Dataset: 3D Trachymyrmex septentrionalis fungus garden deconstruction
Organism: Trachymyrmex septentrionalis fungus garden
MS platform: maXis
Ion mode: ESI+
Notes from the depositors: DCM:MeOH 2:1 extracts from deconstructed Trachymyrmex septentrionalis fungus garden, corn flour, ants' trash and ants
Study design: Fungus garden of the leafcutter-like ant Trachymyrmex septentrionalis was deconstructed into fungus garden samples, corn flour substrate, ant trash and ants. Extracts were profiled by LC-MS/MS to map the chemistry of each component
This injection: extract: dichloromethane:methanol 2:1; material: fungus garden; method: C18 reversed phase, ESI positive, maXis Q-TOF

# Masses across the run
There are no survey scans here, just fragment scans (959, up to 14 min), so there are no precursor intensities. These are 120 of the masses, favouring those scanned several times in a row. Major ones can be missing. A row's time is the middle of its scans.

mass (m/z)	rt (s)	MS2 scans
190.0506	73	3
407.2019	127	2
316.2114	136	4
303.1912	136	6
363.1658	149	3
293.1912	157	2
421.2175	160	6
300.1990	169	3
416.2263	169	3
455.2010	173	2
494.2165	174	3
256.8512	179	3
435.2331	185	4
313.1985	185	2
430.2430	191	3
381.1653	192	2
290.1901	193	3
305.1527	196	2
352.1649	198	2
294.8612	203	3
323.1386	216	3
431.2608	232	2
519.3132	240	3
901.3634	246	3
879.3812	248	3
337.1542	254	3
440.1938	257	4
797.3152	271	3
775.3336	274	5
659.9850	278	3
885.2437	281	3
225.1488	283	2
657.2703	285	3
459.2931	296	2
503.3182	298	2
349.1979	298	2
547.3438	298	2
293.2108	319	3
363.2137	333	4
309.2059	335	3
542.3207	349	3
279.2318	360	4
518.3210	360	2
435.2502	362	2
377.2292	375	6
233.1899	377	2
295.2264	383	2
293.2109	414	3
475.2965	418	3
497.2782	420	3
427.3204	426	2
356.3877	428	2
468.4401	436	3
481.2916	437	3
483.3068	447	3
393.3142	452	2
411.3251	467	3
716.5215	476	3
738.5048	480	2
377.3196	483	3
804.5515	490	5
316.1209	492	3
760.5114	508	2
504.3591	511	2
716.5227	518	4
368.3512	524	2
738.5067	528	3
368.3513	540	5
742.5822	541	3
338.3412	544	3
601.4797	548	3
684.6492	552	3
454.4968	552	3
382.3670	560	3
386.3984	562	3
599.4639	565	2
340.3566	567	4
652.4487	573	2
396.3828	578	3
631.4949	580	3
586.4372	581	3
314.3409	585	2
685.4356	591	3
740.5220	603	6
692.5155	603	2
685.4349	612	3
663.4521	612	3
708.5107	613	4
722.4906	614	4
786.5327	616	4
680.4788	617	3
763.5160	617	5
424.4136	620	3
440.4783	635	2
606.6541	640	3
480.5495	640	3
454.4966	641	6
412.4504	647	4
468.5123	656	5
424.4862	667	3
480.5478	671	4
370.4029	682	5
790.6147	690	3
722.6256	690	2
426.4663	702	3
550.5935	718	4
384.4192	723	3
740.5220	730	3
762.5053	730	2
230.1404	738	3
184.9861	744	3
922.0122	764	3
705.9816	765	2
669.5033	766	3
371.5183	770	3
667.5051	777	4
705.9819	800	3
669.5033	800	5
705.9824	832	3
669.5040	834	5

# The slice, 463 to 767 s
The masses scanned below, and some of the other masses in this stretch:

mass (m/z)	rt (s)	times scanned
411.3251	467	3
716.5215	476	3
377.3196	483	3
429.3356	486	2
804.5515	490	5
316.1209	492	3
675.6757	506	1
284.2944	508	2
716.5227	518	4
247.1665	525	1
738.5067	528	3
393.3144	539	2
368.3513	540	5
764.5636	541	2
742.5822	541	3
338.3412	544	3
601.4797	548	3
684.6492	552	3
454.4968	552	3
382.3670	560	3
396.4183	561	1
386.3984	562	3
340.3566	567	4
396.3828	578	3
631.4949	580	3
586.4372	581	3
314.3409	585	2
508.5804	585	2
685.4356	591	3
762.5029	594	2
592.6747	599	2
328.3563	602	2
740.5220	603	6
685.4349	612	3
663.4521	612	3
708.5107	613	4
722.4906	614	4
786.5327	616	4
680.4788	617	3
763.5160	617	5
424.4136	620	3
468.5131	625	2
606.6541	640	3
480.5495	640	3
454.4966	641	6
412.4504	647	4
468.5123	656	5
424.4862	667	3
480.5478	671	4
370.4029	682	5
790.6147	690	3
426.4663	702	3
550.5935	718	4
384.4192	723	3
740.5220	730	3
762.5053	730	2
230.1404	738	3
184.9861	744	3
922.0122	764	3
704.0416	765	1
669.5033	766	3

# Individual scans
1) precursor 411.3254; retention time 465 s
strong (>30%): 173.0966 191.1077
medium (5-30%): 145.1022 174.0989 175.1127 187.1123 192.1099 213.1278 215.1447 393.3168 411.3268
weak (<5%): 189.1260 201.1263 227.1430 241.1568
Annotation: Ion formula C28H43O2+; adduct and structure open. (p = 1.00).
Peak assignments: 145.1022 = C11H13+ | 173.0966 = C12H13O+ | 175.1127 = C12H15O+ | 187.1123 = C13H15O+ | 191.1077 = C12H15O2+ | 213.1278 = C15H17O+ | 215.1447 = C15H19O+ | 227.1430 = C16H19O+ | 393.3168 = C28H41O+ (loss of H2O) | 411.3268 = C28H43O2+ (precursor)

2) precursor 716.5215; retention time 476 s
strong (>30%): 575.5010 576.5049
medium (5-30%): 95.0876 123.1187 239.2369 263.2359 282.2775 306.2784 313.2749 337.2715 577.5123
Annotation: Fragments are those of a phosphatidylethanolamine. Mass fits PE 34:2, C39H74NO8P, as [M+H]+. Sum composition; the individual chains are not resolved.
Peak assignments: 239.2369 = C16H31O+ | 306.2784 = C20H36NO+ | 313.2749 = C19H37O3+

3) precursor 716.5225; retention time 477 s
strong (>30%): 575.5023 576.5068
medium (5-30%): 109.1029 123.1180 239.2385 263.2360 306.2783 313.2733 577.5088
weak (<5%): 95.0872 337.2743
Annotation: [M+H]+ of PE 34:2, C39H74NO8P (rule-based lipid annotation). Only the total of carbons and double bonds is known.
Peak assignments: 123.1180 = C9H15+ | 239.2385 = C16H31O+ | 306.2783 = C20H36NO+ | 313.2733 = C19H37O3+ | 337.2743 = C21H37O3+ | 575.5023 = C37H67O4+

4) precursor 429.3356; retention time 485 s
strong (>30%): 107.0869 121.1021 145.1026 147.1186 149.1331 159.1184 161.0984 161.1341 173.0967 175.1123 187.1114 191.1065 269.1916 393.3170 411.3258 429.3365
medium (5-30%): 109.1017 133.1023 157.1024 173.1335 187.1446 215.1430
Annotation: C28H45O3+; most likely C28H44O3 as [M+H]+. No structure assigned. (p = 0.77).
Candidates for C28H44O3 [M+H]+, with the chance of each: 0.30 Ergosterol peroxide, CC(C)C(C)C=CC(C)C1CCC2C1(C)CCC1C23C=CC2(CC(O)CCC12C)OO3 | 0.09 CC(C)CC=CC(C)C1CCC2C1(C)CCC1C23C=CC2(CC(C)(O)CCC12C)OO3 | 0.04 CC(C)C(C)C=CC(C)C1CCC2(C)C1CCC1C3(C)CCC(O)CC34C=CC12OO4 | 0.57 not listed
Peak assignments: 107.0869 = C8H11+ | 109.1017 = C8H13+ | 121.1021 = C9H13+ | 133.1023 = C10H13+ | 145.1026 = C11H13+ | 149.1331 = C11H17+ | 157.1024 = C12H13+ | 159.1184 = C12H15+ | 161.1341 = C12H17+ | 173.0967 = C12H13O+ | 173.1335 = C13H17+ | 175.1123 = C12H15O+ | 187.1114 = C13H15O+ | 191.1065 = C12H15O2+ | 215.1430 = C15H19O+ | 269.1916 = C19H25O+ | 393.3170 = C28H41O+ (loss of 2 H2O) | 411.3258 = C28H43O2+ (loss of H2O) | 429.3365 = C28H45O3+ (precursor)

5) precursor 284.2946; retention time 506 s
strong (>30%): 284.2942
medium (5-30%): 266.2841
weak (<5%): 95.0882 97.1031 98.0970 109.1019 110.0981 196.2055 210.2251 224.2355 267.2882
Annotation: C18H38NO+; most likely C18H37NO as [M+H]+. No structure assigned. (p = 0.97).
Candidates for C18H37NO [M+H]+, with the chance of each: 0.32 N-octadecylidenehydroxylamine, CCCCCCCCCCCCCCCCCC=NO | 0.13 N-octadecan-2-ylidenehydroxylamine, CCCCCCCCCCCCCCCCC(C)=NO | 0.55 not listed
Peak assignments: 98.0970 = C6H12N+ | 109.1019 = C8H13+ | 196.2055 = C13H26N+ (loss of C5H12O) | 266.2841 = C18H36N+ (loss of H2O) | 284.2942 = C18H38NO+ (precursor)

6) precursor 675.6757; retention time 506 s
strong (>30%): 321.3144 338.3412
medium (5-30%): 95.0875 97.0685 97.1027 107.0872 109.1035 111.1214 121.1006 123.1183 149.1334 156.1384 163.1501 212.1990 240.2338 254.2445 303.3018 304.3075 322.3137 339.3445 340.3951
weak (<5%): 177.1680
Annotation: Ion formula C44H87N2O2+; adduct and structure open. (p = 0.99). Class: Fatty Acyls.
Peak assignments: 121.1006 = C9H13+ | 123.1183 = C9H15+ | 149.1334 = C11H17+ | 156.1384 = C9H18NO+ | 240.2338 = C15H30NO+ | 303.3018 = C17H39N2O2+ | 321.3144 = C22H41O+ | 322.3137 = C21H40NO+ | 338.3412 = C22H44NO+ | 340.3951 = C23H50N+

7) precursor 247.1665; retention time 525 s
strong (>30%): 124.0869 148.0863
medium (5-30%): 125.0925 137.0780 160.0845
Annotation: Ion formula C12H19N6+; adduct and structure open. (p = 0.92).
Peak assignments: 124.0869 = C6H10N3+ | 148.0863 = C8H10N3+ (loss of C4H9N3)

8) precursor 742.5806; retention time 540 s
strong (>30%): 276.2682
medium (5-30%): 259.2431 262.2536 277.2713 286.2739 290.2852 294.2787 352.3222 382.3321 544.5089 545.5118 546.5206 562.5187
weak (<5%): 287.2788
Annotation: Lipid HexCer 36:2;O3 (C42H79NO9, [M+H]+); chains and positions are not fixed. (p = 0.96).
Peak assignments: 259.2431 = C19H31+ | 262.2536 = C18H32N+ | 276.2682 = C19H34N+ | 286.2739 = C17H36NO2+ | 290.2852 = C20H36N+ | 294.2787 = C19H36NO+ | 352.3222 = C22H42NO2+ | 382.3321 = C23H44NO3+ | 544.5089 = C36H66NO2+ | 562.5187 = C36H68NO3+

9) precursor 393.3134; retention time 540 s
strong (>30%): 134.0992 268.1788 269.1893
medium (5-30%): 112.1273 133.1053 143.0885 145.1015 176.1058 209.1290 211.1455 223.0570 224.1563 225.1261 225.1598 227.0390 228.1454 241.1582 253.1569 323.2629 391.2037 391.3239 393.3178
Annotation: Best ion formula, uncertain: C28H41O+. A better scan would help confirm this. Some main peaks are unassigned, so the spectrum may be mixed.

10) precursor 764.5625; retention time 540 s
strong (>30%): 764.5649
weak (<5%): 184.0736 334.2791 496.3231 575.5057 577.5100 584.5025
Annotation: Appears at about the same time as scan 8, and the two masses fit one molecule, C42H79NO9, as [M+H]+ there and [M+Na]+ here. Going by this scan only: ether phosphatidylcholine; PC O-36:6; C44H78NO7P; [M+H]+. Sum composition; the individual chains are not resolved.
Peak assignments: 184.0736 = C5H15NO4P+ | 496.3231 = C27H47NO5P+ | 575.5057 = C37H67O4+ | 764.5649 = C44H79NO7P+ (precursor)

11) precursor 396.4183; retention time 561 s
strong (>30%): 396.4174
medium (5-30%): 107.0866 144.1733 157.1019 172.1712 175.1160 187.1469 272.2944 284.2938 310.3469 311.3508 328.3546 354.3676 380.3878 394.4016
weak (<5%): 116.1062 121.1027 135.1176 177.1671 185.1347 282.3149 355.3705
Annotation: Low-mass fragments fit 172.1712 C10H22NO+, 157.1019 C12H13+, 135.1176 C10H15+, 107.0866 C8H11+. No confident formula. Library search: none.

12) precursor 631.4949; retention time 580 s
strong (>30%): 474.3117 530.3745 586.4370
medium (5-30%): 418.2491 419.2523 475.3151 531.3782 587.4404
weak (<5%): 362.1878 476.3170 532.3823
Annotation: Best ion formula, uncertain: C37H68NaO6+. A better scan would help confirm this. Some main peaks are unassigned, so the spectrum may be mixed.

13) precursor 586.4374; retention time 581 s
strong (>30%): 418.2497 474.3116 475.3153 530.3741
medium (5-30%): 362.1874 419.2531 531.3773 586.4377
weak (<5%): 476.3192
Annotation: C36H61NO3P+; most likely C36H60NO3P as [M+H]+. No structure assigned. (p = 0.83). Class: Benzene and substituted derivatives.
Candidates for C36H60NO3P [M+H]+, with the chance of each: 0.11 CCCCN(CCCC)P(=O)(Oc1ccc(C(C)(C)C)cc1C(C)(C)C)Oc1ccc(C(C)(C)C)cc1C(C)(C)C (in silico) | 0.03 CC(C)(C)c1cc(C(C)(C)C)c(OP(N)(=O)Oc2c(C(C)(C)C)cc(C(C)(C)C)cc2C(C)(C)C)c(C(C)(C)C)c1 (in silico) | 0.86 not listed
Peak assignments: 362.1874 = C20H29NO3P+ | 418.2497 = C24H37NO3P+ | 474.3116 = C28H45NO3P+ | 530.3741 = C32H53NO3P+ (loss of C4H8) | 586.4377 = C36H61NO3P+ (precursor)

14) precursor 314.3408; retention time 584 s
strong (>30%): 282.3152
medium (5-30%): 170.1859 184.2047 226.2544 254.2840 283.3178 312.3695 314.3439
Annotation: Best ion formula, uncertain: C20H44NO+. A better scan would help confirm this. (p = 0.80).
Peak assignments: 226.2544 = C15H32N+ (loss of C5H12O) | 254.2840 = C17H36N+ (loss of C3H8O) | 282.3152 = C19H40N+ (loss of CH4O) | 314.3439 = C20H44NO+ (precursor)

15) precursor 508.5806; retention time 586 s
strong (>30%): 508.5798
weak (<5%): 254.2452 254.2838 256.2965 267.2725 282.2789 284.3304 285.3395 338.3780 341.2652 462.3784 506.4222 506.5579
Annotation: Ion formula C35H74N+; adduct and structure open.

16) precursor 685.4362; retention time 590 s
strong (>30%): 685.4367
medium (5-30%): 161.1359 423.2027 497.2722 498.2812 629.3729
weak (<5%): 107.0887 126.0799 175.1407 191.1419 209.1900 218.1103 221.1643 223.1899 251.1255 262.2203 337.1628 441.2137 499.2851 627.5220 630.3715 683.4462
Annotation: Best ion formula, uncertain: C42H63NaO4P+. This ion alone may not settle the call.

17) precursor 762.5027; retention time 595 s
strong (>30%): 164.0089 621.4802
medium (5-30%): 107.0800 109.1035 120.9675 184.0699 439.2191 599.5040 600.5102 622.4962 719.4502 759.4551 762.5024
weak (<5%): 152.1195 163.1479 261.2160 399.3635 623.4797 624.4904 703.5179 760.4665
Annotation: Best ion formula, uncertain: C41H74NNaO8P+. (p = 0.65).
Peak assignments: 163.1479 = C12H19+ | 164.0089 = C2H8NNaO4P+ | 719.4502 = C38H67NNaO8P+• | 762.5024 = C41H74NNaO8P+ (precursor)

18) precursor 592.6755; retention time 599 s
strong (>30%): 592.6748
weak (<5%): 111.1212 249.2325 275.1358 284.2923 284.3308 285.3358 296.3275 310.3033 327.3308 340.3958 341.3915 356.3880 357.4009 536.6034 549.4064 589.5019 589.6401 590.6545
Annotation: Ion formula C41H86N+; adduct and structure open. A better scan would help confirm this.

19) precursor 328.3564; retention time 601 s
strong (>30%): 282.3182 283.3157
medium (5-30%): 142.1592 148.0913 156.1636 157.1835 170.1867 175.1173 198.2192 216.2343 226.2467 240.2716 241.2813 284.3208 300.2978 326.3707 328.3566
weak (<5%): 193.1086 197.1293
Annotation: C21H46NO+; most likely C21H45NO as [M+H]+. No structure assigned. A better scan would help confirm this. (p = 0.84).
Peak assignments: 142.1592 = C9H20N+ | 216.2343 = C13H30NO+ | 282.3182 = C19H40N+ (loss of C2H6O) | 328.3566 = C21H46NO+ (precursor)

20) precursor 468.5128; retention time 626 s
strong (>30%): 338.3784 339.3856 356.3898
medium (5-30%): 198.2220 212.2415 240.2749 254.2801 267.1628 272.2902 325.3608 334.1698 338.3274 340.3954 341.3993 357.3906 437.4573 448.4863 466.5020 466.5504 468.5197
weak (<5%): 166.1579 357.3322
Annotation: Ion formula C31H66NO+; adduct and structure open. (p = 0.97).
Peak assignments: 198.2220 = C13H28N+ | 338.3784 = C23H48N+ | 340.3954 = C23H50N+ | 356.3898 = C23H50NO+ | 468.5197 = C31H66NO+ (precursor)

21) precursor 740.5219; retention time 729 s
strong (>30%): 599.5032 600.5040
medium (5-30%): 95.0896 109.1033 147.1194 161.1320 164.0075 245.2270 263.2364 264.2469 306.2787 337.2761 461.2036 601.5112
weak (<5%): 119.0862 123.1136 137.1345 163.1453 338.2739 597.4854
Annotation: PE 36:4, C41H74NO8P, [M+H]+; phosphatidylethanolamine by its class-specific fragments.
Peak assignments: 119.0862 = C9H11+ | 161.1320 = C12H17+ | 245.2270 = C18H29+ | 263.2364 = C18H31O+ | 306.2787 = C20H36NO+ | 337.2761 = C21H37O3+ | 599.5032 = C39H67O4+ | 600.5040 = C38H66NO4+

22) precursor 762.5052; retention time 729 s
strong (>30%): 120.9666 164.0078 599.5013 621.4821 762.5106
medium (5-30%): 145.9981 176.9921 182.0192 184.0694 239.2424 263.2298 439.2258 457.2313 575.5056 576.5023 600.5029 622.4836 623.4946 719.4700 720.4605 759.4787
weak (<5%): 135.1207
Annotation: Appears at about the same time as scan 21, and the two masses fit one molecule, C41H74NO8P, as [M+H]+ there and [M+Na]+ here. That would make the ion C41H74NNaO8P+.
Peak assignments: 145.9981 = C2H6NNaO3P+ | 164.0078 = C6H5NaO4+• | 176.9921 = C3H7NaO5P+ | 182.0192 = C2H10NNaO5P+ | 457.2313 = C21H39NaO7P+ | 576.5023 = C36H66NO4+ | 720.4605 = C38H68NNaO8P+ (loss of C3H6) | 762.5106 = C41H74NNaO8P+ (precursor)

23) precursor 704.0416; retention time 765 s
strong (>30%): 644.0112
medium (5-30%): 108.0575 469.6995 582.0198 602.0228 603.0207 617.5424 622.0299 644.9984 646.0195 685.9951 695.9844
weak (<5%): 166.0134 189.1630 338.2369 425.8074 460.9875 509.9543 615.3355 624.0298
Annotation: Level 4: C19H21ClF3N3O20 | [M+H]+.
Peak assignments: 166.0134 = C7H4NO4+ | 644.9984 = C18H17ClF3O20+ (loss of CH5N3) | 646.0195 = C16H19ClF2N3O20+ (loss of C3H3F)

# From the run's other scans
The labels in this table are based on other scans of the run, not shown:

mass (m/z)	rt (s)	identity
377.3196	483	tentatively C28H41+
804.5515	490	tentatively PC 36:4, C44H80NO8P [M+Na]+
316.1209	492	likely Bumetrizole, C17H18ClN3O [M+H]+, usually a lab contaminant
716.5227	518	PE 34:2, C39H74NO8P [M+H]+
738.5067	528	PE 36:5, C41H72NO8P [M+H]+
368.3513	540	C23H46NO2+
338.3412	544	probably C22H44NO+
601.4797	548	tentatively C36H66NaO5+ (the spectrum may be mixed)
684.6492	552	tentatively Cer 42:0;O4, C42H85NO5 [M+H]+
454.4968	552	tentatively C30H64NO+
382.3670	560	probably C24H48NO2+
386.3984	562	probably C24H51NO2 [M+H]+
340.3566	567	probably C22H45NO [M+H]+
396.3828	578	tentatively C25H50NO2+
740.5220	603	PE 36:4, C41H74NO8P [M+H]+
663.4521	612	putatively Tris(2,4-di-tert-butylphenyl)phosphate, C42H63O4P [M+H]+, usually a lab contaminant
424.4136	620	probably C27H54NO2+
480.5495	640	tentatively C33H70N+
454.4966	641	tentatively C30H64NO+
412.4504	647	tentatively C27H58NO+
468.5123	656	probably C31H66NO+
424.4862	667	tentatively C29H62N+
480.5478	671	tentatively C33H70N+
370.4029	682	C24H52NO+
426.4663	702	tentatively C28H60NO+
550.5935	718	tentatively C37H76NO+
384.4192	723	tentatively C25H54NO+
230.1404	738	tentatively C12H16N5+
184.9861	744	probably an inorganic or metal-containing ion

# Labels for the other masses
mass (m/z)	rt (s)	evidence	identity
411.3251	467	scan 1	C28H43O2+
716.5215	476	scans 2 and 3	PE 34:2, C39H74NO8P [M+H]+
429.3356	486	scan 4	probably C28H44O3 [M+H]+
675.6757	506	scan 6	C44H87N2O2+
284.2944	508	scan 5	probably C18H37NO [M+H]+
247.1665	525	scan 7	C12H19N6+
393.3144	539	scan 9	tentatively C28H41O+ (the spectrum may be mixed)
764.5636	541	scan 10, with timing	PC O-36:6, C44H78NO7P [M+H]+, though it may just be [M+Na]+ of the molecule that gives 742.5822 (HexCer 36:2;O3)
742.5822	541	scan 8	HexCer 36:2;O3, C42H79NO9 [M+H]+
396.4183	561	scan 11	unlabelled
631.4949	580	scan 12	tentatively C37H68NaO6+ (the spectrum may be mixed)
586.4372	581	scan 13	probably C36H60NO3P [M+H]+
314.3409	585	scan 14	tentatively C20H44NO+
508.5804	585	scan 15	probably C35H74N+
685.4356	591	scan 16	tentatively C42H63NaO4P+
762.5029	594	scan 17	tentatively C41H74NNaO8P+
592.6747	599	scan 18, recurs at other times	probably C41H86N+ (perhaps background, or a peak's tail)
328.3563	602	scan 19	probably C21H45NO [M+H]+
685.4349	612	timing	probably [M+Na]+ of the molecule that gives 663.4521 (putatively Tris(2,4-di-tert-butylphenyl)phosphate), usually a lab contaminant
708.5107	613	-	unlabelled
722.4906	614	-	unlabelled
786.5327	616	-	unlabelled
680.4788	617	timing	probably [M+NH4]+ of the molecule that gives 663.4521 (putatively Tris(2,4-di-tert-butylphenyl)phosphate), usually a lab contaminant
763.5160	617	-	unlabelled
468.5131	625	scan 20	C31H66NO+
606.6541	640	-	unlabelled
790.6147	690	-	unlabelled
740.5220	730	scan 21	PE 36:4, C41H74NO8P [M+H]+
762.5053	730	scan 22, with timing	probably [M+Na]+ of the molecule that gives 740.5220 (PE 36:4)
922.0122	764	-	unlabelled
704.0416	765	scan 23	probably C19H21ClF3N3O20 [M+H]+
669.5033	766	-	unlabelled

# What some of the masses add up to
- At 612 s, 3 masses probably come from one molecule, putatively Tris(2,4-di-tert-butylphenyl)phosphate (C42H63O4P), usually a lab contaminant: 663.4521 [M+H]+, 685.4349 [M+Na]+ and 680.4788 [M+NH4]+.
- At 730 s, 2 masses probably come from one molecule, PE 36:4 (C41H74NO8P): 740.5220 [M+H]+ and 762.5053 [M+Na]+.